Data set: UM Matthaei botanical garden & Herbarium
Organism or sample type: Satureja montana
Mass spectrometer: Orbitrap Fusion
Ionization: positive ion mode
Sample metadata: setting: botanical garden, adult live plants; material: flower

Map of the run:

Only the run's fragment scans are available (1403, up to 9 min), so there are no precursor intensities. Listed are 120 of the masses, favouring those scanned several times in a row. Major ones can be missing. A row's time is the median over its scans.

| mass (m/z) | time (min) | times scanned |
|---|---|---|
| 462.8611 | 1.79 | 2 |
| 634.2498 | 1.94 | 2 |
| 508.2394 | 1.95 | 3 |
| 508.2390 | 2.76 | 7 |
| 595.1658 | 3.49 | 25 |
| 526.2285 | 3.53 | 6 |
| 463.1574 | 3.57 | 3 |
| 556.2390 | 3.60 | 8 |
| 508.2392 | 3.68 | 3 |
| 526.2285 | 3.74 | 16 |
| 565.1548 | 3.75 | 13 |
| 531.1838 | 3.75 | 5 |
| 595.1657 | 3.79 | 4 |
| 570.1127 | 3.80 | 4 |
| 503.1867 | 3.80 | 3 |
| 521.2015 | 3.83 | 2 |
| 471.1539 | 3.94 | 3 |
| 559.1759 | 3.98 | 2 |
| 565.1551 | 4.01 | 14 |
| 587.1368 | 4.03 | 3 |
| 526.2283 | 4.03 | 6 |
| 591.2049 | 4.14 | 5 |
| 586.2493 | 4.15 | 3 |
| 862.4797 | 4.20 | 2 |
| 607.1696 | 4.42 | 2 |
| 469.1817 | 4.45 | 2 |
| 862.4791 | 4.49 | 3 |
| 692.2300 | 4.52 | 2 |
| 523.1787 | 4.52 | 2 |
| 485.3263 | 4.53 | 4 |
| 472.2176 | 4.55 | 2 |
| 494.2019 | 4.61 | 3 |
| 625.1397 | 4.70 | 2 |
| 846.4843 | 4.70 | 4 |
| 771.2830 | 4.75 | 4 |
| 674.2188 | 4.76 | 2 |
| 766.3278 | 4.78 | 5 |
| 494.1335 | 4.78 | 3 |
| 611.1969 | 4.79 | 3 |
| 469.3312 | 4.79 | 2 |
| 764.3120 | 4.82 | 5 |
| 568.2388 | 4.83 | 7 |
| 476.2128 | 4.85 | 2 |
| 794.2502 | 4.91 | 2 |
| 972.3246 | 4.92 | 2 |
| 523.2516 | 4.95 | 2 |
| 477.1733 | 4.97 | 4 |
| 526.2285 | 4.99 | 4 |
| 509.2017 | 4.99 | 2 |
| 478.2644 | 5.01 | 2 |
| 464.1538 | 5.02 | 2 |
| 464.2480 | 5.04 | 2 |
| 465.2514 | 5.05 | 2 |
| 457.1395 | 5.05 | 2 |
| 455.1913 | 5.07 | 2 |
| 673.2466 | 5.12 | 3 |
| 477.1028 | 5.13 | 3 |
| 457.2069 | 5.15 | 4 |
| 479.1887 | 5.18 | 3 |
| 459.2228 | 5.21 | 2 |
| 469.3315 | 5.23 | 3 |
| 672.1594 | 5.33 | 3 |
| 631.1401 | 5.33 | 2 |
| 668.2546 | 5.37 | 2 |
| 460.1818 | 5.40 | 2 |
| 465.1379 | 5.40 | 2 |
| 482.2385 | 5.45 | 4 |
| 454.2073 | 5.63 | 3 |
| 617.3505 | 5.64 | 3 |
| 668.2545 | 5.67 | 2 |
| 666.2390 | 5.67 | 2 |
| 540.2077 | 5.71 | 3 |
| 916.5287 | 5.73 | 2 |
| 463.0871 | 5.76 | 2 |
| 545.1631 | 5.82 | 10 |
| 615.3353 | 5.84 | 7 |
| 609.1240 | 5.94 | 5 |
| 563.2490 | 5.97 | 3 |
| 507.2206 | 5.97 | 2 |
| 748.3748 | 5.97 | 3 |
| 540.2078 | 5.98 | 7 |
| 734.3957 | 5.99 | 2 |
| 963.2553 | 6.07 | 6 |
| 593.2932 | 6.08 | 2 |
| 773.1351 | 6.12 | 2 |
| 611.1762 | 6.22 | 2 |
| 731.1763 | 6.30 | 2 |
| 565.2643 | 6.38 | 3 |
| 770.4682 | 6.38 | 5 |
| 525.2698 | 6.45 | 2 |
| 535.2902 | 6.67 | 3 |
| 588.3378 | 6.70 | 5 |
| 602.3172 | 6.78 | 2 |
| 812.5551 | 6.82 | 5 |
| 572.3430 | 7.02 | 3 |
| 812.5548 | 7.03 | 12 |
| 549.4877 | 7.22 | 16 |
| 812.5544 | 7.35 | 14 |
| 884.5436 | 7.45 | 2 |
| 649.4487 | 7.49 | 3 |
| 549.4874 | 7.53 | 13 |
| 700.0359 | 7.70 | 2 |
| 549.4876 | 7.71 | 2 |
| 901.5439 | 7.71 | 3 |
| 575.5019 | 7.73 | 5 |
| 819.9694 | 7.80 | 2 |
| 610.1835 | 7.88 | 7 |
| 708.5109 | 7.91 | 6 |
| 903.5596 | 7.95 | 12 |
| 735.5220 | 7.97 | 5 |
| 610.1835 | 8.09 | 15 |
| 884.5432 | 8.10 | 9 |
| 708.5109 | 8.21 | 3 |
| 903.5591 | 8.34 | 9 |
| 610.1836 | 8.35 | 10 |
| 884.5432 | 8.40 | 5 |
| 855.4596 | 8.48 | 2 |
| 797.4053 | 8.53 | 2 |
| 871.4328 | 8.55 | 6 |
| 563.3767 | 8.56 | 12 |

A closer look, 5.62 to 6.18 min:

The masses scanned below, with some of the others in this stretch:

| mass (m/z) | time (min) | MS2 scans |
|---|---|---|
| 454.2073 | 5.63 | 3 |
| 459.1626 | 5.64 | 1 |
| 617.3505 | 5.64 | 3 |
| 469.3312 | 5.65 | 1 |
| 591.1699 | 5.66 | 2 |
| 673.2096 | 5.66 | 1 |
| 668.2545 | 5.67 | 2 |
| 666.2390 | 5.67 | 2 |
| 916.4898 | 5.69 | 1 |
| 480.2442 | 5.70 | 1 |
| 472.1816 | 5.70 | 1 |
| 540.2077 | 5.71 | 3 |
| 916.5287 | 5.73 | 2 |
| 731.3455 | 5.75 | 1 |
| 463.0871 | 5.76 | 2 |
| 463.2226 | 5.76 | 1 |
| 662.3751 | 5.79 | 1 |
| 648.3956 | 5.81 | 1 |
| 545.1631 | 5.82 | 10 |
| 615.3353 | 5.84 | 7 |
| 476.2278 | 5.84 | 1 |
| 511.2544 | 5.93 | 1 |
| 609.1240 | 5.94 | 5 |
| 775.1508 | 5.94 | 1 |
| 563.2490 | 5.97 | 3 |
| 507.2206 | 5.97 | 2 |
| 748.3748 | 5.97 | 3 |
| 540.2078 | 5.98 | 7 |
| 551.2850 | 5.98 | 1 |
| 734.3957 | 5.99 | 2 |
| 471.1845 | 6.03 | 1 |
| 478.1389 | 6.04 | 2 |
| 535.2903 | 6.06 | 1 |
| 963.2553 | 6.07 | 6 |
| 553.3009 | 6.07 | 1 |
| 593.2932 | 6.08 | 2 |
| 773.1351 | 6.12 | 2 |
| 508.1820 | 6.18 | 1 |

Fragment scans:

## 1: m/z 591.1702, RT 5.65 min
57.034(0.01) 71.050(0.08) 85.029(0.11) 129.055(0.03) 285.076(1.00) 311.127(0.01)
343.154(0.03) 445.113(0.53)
C28H31O14+; most likely C28H30O14 as [M+H]+. No structure assigned. Estimated probability 1.00.

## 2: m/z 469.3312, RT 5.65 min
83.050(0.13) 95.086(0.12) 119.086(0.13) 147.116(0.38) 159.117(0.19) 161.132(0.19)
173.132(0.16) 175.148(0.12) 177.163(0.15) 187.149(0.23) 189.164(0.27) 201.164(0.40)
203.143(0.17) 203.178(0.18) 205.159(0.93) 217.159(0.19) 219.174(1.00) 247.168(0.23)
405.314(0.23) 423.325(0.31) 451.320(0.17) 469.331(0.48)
Fragments: 219.174 C15H23O+, 205.159 C14H21O+. Ion formula C30H45O4+; adduct and structure open. Estimated probability 1.00. Class: Prenol lipids.

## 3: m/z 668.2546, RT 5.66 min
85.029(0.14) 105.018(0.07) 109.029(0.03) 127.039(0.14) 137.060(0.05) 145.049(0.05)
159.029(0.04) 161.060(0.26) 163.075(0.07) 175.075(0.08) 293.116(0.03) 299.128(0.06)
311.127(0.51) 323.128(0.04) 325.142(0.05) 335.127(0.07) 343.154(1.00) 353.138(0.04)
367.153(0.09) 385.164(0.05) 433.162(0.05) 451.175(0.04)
Assigned ions: 367.153 C22H23O5+, 343.154 C20H23O5+, 311.127 C19H19O4+, 161.060 C10H9O2+, 127.039 C6H7O3+, 85.029 C4H5O2+. C31H42NO15+; most likely C31H38O15 as [M+NH4]+. No structure assigned. Estimated probability 0.96.

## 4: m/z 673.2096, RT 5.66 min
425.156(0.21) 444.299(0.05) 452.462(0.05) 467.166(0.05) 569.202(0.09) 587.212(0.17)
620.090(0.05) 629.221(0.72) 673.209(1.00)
Elutes with scan 3, and together they fit one molecule, C31H38O15, as [M+NH4]+ there and [M+Na]+ here. The ion is then C31H38NaO15+.

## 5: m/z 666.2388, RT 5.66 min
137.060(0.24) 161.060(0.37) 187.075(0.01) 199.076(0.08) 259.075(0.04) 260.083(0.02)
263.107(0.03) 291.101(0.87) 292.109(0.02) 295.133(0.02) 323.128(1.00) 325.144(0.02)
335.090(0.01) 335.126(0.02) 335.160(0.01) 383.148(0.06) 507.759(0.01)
C31H40NO15+; most likely C31H36O15 as [M+NH4]+. No structure assigned. Estimated probability 0.96. Class: 2-arylbenzofuran flavonoids.
Possible structures for C31H36O15 [M+NH4]+ (probability): COc1cc(C2Oc3c(OC)cc(C=CCOC4OC(COC(=O)CC(=O)O)C(O)C(O)C4O)cc3C2COC(C)=O)ccc1O (in silico), p=0.14; none of these, p=0.86

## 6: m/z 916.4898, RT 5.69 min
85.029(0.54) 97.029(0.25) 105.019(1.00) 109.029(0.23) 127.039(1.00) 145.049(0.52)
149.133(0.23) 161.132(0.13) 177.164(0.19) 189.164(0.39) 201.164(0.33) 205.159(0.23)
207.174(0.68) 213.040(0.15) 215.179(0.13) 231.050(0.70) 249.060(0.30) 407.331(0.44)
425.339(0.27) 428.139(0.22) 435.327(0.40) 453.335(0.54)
Assigned ions: 127.039 C6H7O3+, 105.019 C3H5O4+. Ion formula C45H74NO18+; adduct and structure open. Estimated probability 0.99.

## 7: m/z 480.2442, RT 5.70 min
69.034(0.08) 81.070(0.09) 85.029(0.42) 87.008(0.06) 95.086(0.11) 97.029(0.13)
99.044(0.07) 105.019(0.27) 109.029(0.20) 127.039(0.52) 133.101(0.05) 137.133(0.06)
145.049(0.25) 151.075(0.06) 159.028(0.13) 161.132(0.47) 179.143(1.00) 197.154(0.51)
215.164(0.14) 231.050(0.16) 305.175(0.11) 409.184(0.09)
Peaks explained: 197.154 C12H21O2+, 179.143 C12H19O+, 161.132 C12H17+, 127.039 C6H7O3+. C21H38NO11+; most likely C21H34O11 as [M+NH4]+. No structure assigned. Estimated probability 0.99.

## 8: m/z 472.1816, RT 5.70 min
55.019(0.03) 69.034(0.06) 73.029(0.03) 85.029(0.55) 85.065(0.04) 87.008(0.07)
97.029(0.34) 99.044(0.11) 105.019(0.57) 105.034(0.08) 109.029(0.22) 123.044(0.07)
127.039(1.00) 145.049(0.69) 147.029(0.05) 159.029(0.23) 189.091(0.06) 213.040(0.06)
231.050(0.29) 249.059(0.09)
C21H30NO11+; most likely C21H26O11 as [M+NH4]+. No structure assigned. Estimated probability 0.99.

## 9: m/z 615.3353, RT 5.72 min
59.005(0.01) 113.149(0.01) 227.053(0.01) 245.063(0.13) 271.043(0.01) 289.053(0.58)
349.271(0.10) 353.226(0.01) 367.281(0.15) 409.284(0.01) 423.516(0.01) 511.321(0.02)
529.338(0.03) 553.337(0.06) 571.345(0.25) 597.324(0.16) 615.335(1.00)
Assigned product ions: 597.324 C29H50NaO11+, 571.345 C28H52NaO10+, 289.053 C9H14NaO9+. C29H52NaO12+; most likely C29H52O12 as [M+Na]+. No structure assigned. Estimated probability 0.92.

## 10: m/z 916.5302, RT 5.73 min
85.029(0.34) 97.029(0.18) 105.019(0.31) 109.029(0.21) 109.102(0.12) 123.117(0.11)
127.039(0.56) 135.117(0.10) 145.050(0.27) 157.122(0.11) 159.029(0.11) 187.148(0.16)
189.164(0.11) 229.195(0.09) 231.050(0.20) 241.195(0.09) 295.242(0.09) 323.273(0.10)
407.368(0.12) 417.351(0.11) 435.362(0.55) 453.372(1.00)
C46H78NO17+; most likely C46H74O17 as [M+NH4]+. No structure assigned. Estimated probability 0.99.

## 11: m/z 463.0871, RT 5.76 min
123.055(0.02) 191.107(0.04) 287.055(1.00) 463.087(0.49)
Precursor loses C6H8O6 to 287.055. Tentatively Scutellarein-7-glucuronide, O=C(O)C1OC(Oc2cc3oc(-c4ccc(O)cc4)cc(=O)c3c(O)c2O)C(O)C(O)C1O or a related isomer (C21H18O12, [M+H]+). Estimated probability 0.65.
Possible structures (probability): Scutellarein-7-glucuronide, O=C(O)C1OC(Oc2cc3oc(-c4ccc(O)cc4)cc(=O)c3c(O)c2O)C(O)C(O)C1O as [M+H]+, p=0.16; Luteolin 7-glucuronide, O=C(O)C1OC(Oc2cc(O)c3c(=O)cc(-c4ccc(O)c(O)c4)oc3c2)C(O)C(O)C1O as [M+H]+, p=0.09; O=C(O)C1OC(Oc2cc(O)c3cc(O)c(-c4ccc(O)c(O)c4)[o+]c3c2)C(O)C(O)C1O as [M]+, p=0.08; O=C(O)C1OC(Oc2cc3c(O)cc(O)cc3[o+]c2-c2ccc(O)c(O)c2)C(O)C(O)C1O as [M]+, p=0.06; Luteolin 3'-o-glucuronide, O=C(O)C1OC(Oc2cc(-c3cc(=O)c4c(O)cc(O)cc4o3)ccc2O)C(O)C(O)C1O as [M+H]+, p=0.06; none of these, p=0.55

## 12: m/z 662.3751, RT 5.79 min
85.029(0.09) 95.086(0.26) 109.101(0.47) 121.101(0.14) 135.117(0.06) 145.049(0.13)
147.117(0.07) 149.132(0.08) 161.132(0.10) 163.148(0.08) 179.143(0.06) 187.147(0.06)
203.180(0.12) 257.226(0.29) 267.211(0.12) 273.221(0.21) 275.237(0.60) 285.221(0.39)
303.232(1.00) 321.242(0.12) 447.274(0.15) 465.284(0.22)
C32H56NO13+; most likely C32H52O13 as [M+NH4]+. No structure assigned. Estimated probability 0.99.

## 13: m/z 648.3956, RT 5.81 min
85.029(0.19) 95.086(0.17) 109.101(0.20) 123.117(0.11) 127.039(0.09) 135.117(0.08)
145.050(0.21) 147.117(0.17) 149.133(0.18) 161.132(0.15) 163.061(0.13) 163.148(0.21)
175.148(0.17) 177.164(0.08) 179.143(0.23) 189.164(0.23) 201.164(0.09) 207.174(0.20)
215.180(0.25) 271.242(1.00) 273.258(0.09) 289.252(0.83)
Fragments: 289.252 C20H33O+, 271.242 C20H31+. Formula C32H54O12, ion [M+NH4]+. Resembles Lyciumoside I (C=CC(C)(CCC=C(C)CCC=C(C)CCC=C(C)COC1OC(CO)C(O)C(O)C1O)OC1OC(CO)C(O)C(O)C1O) but not peak for peak; possibly an isomer. Compound class: Prenol lipids.

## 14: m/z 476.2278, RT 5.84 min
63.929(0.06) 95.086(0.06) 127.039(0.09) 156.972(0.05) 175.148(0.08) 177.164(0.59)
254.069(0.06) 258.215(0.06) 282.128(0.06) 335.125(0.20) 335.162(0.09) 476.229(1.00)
Small ions: 127.039 C6H7O3+, 95.086 C7H11+.

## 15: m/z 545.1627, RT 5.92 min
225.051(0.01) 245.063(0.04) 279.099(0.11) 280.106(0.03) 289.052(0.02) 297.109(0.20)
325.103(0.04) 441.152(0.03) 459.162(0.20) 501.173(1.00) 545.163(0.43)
C25H30NaO12+; most likely C25H30O12 as [M+Na]+. No structure assigned. Estimated probability 0.99.
Possible structures for C25H30O12 [M+Na]+ (probability): COc1ccc(C2=COC3CC(OC4OC(COC(=O)CC(=O)O)C(O)C(O)C4O)CCC3C2=O)cc1, p=0.43; none of these, p=0.57

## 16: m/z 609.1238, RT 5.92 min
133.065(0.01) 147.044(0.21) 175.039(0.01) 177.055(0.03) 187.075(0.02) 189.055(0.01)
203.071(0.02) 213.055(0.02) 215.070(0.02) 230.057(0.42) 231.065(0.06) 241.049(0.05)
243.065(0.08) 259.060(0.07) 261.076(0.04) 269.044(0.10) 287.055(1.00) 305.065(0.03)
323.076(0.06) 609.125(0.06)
Peaks explained: 287.055 C15H11O6+, 269.044 C15H9O5+, 243.065 C14H11O4+, 147.044 C9H7O2+. Best ion formula, uncertain: C30H25O14+. Estimated probability 0.83.

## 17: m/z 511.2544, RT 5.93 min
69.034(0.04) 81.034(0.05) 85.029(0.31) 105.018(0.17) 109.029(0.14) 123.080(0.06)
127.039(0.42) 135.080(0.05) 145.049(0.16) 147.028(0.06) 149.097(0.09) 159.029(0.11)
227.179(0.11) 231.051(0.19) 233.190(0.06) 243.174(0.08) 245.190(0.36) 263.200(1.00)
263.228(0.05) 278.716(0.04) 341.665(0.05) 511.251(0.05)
Assigned product ions: 263.200 C17H27O2+, 245.190 C17H25O+, 127.039 C6H7O3+. C26H39O10+; most likely C26H38O10 as [M+H]+. No structure assigned. Estimated probability 0.95.
Possible structures for C26H38O10 [M+H]+ (probability): CC1(COC2OC(COC(=O)CC(=O)O)C(O)C(O)C2O)CCCC2(C)C3CCC(=O)C=C3CCC12 (in silico), p=0.15; none of these, p=0.85

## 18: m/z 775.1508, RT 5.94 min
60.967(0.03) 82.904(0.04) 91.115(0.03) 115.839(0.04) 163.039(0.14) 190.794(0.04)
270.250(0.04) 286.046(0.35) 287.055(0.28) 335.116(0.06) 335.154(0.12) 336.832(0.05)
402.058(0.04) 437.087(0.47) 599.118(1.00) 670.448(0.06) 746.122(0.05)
Precursor loses C6H8O6 to 599.118. Best ion formula, uncertain: C38H31O18+. This scan alone may not settle the call. Estimated probability 0.81.

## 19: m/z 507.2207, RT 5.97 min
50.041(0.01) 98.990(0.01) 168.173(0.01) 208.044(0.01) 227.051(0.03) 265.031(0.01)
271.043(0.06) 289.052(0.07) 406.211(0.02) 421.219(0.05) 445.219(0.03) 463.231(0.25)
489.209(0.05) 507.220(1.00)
Precursor loses H2O to 489.209, CO2 to 463.231, C3H2O3 to 421.219. Peaks explained: 489.209 C24H34NaO9+, 463.231 C23H36NaO8+, 289.052 C9H14NaO9+, 271.043 C9H12NaO8+. C24H36NaO10+; most likely C24H36O10 as [M+Na]+. No structure assigned. Estimated probability 0.74.

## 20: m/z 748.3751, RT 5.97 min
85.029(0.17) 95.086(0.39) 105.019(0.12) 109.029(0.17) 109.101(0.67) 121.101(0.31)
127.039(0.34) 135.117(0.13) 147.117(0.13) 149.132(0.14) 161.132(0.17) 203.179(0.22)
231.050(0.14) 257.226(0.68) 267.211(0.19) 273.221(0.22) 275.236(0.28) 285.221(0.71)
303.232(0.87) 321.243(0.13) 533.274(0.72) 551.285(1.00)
Fragment formulas: 551.285 C29H43O10+, 303.232 C20H31O2+, 285.221 C20H29O+. C35H58NO16+; most likely C35H54O16 as [M+NH4]+. No structure assigned. Estimated probability 0.99.

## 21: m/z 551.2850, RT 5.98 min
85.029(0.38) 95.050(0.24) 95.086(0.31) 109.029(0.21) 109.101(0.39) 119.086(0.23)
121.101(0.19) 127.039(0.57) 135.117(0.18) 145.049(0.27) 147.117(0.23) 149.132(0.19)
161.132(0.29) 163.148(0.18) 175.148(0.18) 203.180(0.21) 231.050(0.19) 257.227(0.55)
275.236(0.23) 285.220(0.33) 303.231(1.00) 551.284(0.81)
Fragment formulas: 303.231 C20H31O2+, 257.227 C19H29+, 127.039 C6H7O3+. Ion formula C29H43O10+; adduct and structure open. Estimated probability 0.93.

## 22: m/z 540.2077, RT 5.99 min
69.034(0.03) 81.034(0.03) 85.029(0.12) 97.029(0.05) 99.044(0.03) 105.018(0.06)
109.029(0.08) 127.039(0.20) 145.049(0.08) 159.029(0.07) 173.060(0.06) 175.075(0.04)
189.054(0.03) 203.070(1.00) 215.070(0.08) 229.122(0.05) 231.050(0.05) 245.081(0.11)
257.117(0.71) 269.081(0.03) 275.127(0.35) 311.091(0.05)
Peaks explained: 275.127 C16H19O4+, 257.117 C16H17O3+, 203.070 C12H11O3+, 127.039 C6H7O3+. C25H34NO12+; most likely C25H30O12 as [M+NH4]+. No structure assigned. Estimated probability 0.98.
Possible structures for C25H30O12 [M+NH4]+ (probability): COc1ccc(C2=COC3CC(OC4OC(COC(=O)CC(=O)O)C(O)C(O)C4O)CCC3C2=O)cc1, p=0.26; CCCC(=O)c1c(C)cc2cc(OC)cc(OC3OC(COC(=O)CC(=O)O)C(O)C(O)C3O)c2c1O (in silico), p=0.10; none of these, p=0.64

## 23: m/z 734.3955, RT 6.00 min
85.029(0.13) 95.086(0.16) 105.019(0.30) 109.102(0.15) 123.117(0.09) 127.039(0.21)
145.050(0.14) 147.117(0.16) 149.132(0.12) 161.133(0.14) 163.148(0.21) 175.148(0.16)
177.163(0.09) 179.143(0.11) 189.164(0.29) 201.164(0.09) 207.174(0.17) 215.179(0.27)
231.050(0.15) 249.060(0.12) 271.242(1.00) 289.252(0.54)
Assigned ions: 289.252 C20H33O+, 271.242 C20H31+, 189.164 C14H21+, 105.019 C3H5O4+. C35H60NO15+; most likely C35H56O15 as [M+NH4]+. No structure assigned. Estimated probability 0.99. Class: Prenol lipids.

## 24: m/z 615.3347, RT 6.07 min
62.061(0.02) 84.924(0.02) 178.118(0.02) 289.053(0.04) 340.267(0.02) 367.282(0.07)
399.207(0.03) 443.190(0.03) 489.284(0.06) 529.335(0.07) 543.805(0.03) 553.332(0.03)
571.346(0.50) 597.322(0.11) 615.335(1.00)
Precursor loses H2O to 597.322, CO2 to 571.346, C3H2O3 to 529.335. C29H52NaO12+; most likely C29H52O12 as [M+Na]+. No structure assigned. Estimated probability 0.85.

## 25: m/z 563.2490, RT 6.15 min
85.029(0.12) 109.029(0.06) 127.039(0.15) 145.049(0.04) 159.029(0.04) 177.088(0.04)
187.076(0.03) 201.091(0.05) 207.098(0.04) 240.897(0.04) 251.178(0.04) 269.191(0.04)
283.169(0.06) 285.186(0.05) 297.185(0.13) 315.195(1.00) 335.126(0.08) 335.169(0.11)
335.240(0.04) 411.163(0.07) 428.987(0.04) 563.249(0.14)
C29H39O11+; most likely C29H38O11 as [M+H]+. No structure assigned. Estimated probability 0.83. Class: Prenol lipids.

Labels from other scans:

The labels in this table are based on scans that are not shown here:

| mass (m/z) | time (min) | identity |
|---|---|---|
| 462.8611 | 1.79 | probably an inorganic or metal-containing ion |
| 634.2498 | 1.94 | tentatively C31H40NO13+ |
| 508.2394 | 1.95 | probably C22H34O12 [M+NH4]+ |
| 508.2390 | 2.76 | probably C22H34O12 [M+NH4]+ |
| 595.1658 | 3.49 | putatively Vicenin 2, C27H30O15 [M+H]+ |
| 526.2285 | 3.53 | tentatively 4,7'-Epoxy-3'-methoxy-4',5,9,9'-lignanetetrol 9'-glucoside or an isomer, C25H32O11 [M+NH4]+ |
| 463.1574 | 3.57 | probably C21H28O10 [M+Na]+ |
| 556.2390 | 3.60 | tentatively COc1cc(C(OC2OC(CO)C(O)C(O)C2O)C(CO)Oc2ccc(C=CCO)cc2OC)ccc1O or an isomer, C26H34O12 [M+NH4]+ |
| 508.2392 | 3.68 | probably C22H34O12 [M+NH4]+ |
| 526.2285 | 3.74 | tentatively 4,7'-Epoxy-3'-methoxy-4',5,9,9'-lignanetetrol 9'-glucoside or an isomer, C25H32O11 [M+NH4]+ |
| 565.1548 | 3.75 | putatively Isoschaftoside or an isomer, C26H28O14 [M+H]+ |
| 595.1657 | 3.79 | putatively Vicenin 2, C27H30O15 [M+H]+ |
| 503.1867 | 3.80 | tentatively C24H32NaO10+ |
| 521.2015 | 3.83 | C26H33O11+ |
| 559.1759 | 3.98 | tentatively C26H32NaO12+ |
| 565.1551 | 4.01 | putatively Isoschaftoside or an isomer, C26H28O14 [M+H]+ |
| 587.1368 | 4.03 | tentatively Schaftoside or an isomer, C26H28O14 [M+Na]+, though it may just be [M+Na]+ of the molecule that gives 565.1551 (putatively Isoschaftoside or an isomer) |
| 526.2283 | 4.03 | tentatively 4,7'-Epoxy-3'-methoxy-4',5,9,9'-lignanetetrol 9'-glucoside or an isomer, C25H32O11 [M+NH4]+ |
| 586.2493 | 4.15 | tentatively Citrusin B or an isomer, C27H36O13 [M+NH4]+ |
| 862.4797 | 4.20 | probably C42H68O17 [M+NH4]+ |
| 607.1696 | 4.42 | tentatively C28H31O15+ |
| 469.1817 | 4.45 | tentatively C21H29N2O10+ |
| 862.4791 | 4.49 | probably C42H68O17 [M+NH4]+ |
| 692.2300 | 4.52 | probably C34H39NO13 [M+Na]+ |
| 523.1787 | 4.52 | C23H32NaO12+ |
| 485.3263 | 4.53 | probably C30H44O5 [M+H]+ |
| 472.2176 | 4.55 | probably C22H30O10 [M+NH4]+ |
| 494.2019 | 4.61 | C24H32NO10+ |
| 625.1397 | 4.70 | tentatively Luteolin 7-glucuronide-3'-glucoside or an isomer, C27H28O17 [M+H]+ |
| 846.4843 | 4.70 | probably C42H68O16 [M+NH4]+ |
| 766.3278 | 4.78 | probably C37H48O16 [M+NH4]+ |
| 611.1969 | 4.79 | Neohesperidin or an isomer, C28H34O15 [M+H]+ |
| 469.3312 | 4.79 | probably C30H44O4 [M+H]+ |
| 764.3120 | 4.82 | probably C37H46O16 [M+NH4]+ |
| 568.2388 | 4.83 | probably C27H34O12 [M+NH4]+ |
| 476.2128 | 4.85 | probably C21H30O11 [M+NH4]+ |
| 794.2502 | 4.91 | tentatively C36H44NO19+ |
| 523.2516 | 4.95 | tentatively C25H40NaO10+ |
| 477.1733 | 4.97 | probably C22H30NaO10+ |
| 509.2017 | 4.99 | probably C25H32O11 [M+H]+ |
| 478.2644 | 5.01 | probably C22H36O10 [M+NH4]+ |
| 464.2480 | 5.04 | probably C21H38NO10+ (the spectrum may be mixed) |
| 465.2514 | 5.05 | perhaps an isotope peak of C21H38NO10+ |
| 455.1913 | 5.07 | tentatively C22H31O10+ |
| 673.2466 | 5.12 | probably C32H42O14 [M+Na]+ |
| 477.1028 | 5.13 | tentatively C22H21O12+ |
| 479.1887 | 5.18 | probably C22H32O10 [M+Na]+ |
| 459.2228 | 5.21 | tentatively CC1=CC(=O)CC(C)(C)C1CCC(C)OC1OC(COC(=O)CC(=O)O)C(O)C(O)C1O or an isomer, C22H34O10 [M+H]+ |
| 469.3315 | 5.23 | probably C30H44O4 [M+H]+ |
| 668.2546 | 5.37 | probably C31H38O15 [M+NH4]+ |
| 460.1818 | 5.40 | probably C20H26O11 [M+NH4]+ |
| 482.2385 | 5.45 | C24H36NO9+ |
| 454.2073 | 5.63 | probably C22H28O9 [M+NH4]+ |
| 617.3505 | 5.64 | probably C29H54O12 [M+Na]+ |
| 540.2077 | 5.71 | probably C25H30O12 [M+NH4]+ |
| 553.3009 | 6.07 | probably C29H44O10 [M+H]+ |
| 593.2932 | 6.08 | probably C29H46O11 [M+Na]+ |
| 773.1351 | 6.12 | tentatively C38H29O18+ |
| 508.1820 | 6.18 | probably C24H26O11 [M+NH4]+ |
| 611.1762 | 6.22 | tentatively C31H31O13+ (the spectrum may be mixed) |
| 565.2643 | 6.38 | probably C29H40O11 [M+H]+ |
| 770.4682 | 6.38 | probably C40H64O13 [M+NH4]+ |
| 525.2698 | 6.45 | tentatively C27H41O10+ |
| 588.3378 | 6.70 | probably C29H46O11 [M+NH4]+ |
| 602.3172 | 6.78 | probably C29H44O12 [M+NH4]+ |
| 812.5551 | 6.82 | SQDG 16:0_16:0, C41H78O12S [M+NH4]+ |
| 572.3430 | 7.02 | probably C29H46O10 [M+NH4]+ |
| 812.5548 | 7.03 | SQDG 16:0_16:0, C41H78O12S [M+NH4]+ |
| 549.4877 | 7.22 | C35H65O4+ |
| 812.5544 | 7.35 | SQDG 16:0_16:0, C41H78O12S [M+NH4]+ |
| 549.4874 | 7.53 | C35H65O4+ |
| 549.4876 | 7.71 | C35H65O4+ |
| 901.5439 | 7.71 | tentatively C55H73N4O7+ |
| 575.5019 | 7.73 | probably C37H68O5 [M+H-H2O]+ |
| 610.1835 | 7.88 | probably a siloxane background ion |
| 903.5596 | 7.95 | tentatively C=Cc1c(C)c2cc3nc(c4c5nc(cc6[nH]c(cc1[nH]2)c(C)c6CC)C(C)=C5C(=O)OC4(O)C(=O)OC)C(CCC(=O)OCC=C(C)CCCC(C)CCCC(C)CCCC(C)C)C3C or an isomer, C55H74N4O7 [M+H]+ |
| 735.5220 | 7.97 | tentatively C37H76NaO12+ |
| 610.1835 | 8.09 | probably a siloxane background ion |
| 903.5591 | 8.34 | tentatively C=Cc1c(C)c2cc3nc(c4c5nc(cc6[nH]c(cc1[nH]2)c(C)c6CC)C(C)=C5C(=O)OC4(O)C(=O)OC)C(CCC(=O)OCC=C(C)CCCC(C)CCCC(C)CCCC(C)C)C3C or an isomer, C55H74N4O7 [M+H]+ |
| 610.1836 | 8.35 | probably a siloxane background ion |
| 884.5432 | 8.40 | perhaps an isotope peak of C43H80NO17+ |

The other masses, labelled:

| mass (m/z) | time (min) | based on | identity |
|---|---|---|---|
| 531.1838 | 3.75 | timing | probably [M+Na]+ of the molecule that gives 526.2285 (C25H32O11) |
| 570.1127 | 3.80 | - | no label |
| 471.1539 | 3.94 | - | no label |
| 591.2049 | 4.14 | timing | probably [M+Na]+ of the molecule that gives 586.2493 (tentatively Citrusin B or an isomer) |
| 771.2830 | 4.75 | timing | probably [M+Na]+ of the molecule that gives 766.3278 (C37H48O16) |
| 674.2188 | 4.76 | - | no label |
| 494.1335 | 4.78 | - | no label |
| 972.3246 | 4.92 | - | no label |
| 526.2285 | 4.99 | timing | probably [M+NH4]+ of the molecule that gives 509.2017 (C25H32O11) |
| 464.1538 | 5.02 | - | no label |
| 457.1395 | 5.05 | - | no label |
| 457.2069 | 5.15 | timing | probably [M+H]+ of the molecule that gives 479.1887 (C22H32O10) |
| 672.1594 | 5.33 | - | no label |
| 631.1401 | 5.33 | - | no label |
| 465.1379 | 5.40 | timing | probably [M+Na]+ of the molecule that gives 460.1818 (C20H26O11) |
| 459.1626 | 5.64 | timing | probably [M+Na]+ of the molecule that gives 454.2073 (C22H28O9) |
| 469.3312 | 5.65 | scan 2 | C30H45O4+ |
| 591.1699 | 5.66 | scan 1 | probably C28H30O14 [M+H]+ |
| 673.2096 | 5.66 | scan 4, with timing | probably [M+Na]+ of the molecule that gives 668.2545 (C31H38O15) |
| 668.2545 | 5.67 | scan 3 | probably C31H38O15 [M+NH4]+ |
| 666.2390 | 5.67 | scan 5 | probably C31H36O15 [M+NH4]+ |
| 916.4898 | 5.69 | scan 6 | C45H74NO18+ |
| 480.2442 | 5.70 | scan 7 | probably C21H34O11 [M+NH4]+ |
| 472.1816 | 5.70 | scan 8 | probably C21H26O11 [M+NH4]+ |
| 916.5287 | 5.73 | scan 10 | probably C46H74O17 [M+NH4]+ |
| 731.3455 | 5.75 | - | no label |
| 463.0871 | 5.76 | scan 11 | tentatively Scutellarein-7-glucuronide or an isomer, C21H18O12 [M+H]+ |
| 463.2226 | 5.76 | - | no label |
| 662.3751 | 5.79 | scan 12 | probably C32H52O13 [M+NH4]+ |
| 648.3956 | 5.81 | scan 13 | tentatively Lyciumoside I or an isomer, C32H54O12 [M+NH4]+ |
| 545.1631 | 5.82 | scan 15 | probably C25H30O12 [M+Na]+ |
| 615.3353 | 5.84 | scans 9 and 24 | probably C29H52O12 [M+Na]+ |
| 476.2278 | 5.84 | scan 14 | no label |
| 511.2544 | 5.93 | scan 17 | probably C26H38O10 [M+H]+ |
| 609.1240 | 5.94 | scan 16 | tentatively C30H25O14+ |
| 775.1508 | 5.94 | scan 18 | tentatively C38H31O18+ |
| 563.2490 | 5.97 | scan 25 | probably C29H38O11 [M+H]+ |
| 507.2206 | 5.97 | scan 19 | probably C24H36O10 [M+Na]+ |
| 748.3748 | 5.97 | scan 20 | probably C35H54O16 [M+NH4]+ |
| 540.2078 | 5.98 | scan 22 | probably C25H30O12 [M+NH4]+ |
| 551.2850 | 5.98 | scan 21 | C29H43O10+ |
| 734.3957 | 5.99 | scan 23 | probably C35H56O15 [M+NH4]+ |
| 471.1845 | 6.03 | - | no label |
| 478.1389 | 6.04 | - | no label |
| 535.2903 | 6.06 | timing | probably [M+H-H2O]+ of the molecule that gives 553.3009 (C29H44O10) |
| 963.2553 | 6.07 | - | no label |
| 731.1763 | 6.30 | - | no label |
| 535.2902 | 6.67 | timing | probably [M+H-2H2O]+ of the molecule that gives 588.3378 (C29H46O11) |
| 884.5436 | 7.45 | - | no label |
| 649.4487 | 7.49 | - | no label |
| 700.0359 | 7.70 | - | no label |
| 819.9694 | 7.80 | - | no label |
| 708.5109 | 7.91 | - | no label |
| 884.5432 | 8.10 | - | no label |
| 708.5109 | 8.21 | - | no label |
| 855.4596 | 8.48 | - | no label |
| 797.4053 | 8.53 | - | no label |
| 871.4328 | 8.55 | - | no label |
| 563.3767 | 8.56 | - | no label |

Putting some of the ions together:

- At 3.74 min, 2 masses probably come from one molecule, tentatively 4,7'-Epoxy-3'-methoxy-4',5,9,9'-lignanetetrol 9'-glucoside or an isomer (C25H32O11): 526.2285 [M+NH4]+ and 531.1838 [M+Na]+.
- At 4.15 min, 2 masses probably come from one molecule, tentatively Citrusin B or an isomer (C27H36O13): 586.2493 [M+NH4]+ and 591.2049 [M+Na]+.
- At 4.78 min, 2 masses probably come from one molecule, C37H48O16: 766.3278 [M+NH4]+ and 771.2830 [M+Na]+.
- At 4.99 min, 2 masses probably come from one molecule, C25H32O11: 509.2017 [M+H]+ and 526.2285 [M+NH4]+.
- At 5.18 min, 2 masses probably come from one molecule, C22H32O10: 479.1887 [M+Na]+ and 457.2069 [M+H]+.
- At 5.40 min, 2 masses probably come from one molecule, C20H26O11: 460.1818 [M+NH4]+ and 465.1379 [M+Na]+.
- At 5.63 min, 2 masses probably come from one molecule, C22H28O9: 454.2073 [M+NH4]+ and 459.1626 [M+Na]+.
- At 5.67 min, 2 masses probably come from one molecule, C31H38O15: 668.2545 [M+NH4]+ and 673.2096 [M+Na]+.
- At 6.07 min, 2 masses probably come from one molecule, C29H44O10: 553.3009 [M+H]+ and 535.2903 [M+H-H2O]+.
- At 6.70 min, 2 masses probably come from one molecule, C29H46O11: 588.3378 [M+NH4]+ and 535.2902 [M+H-2H2O]+.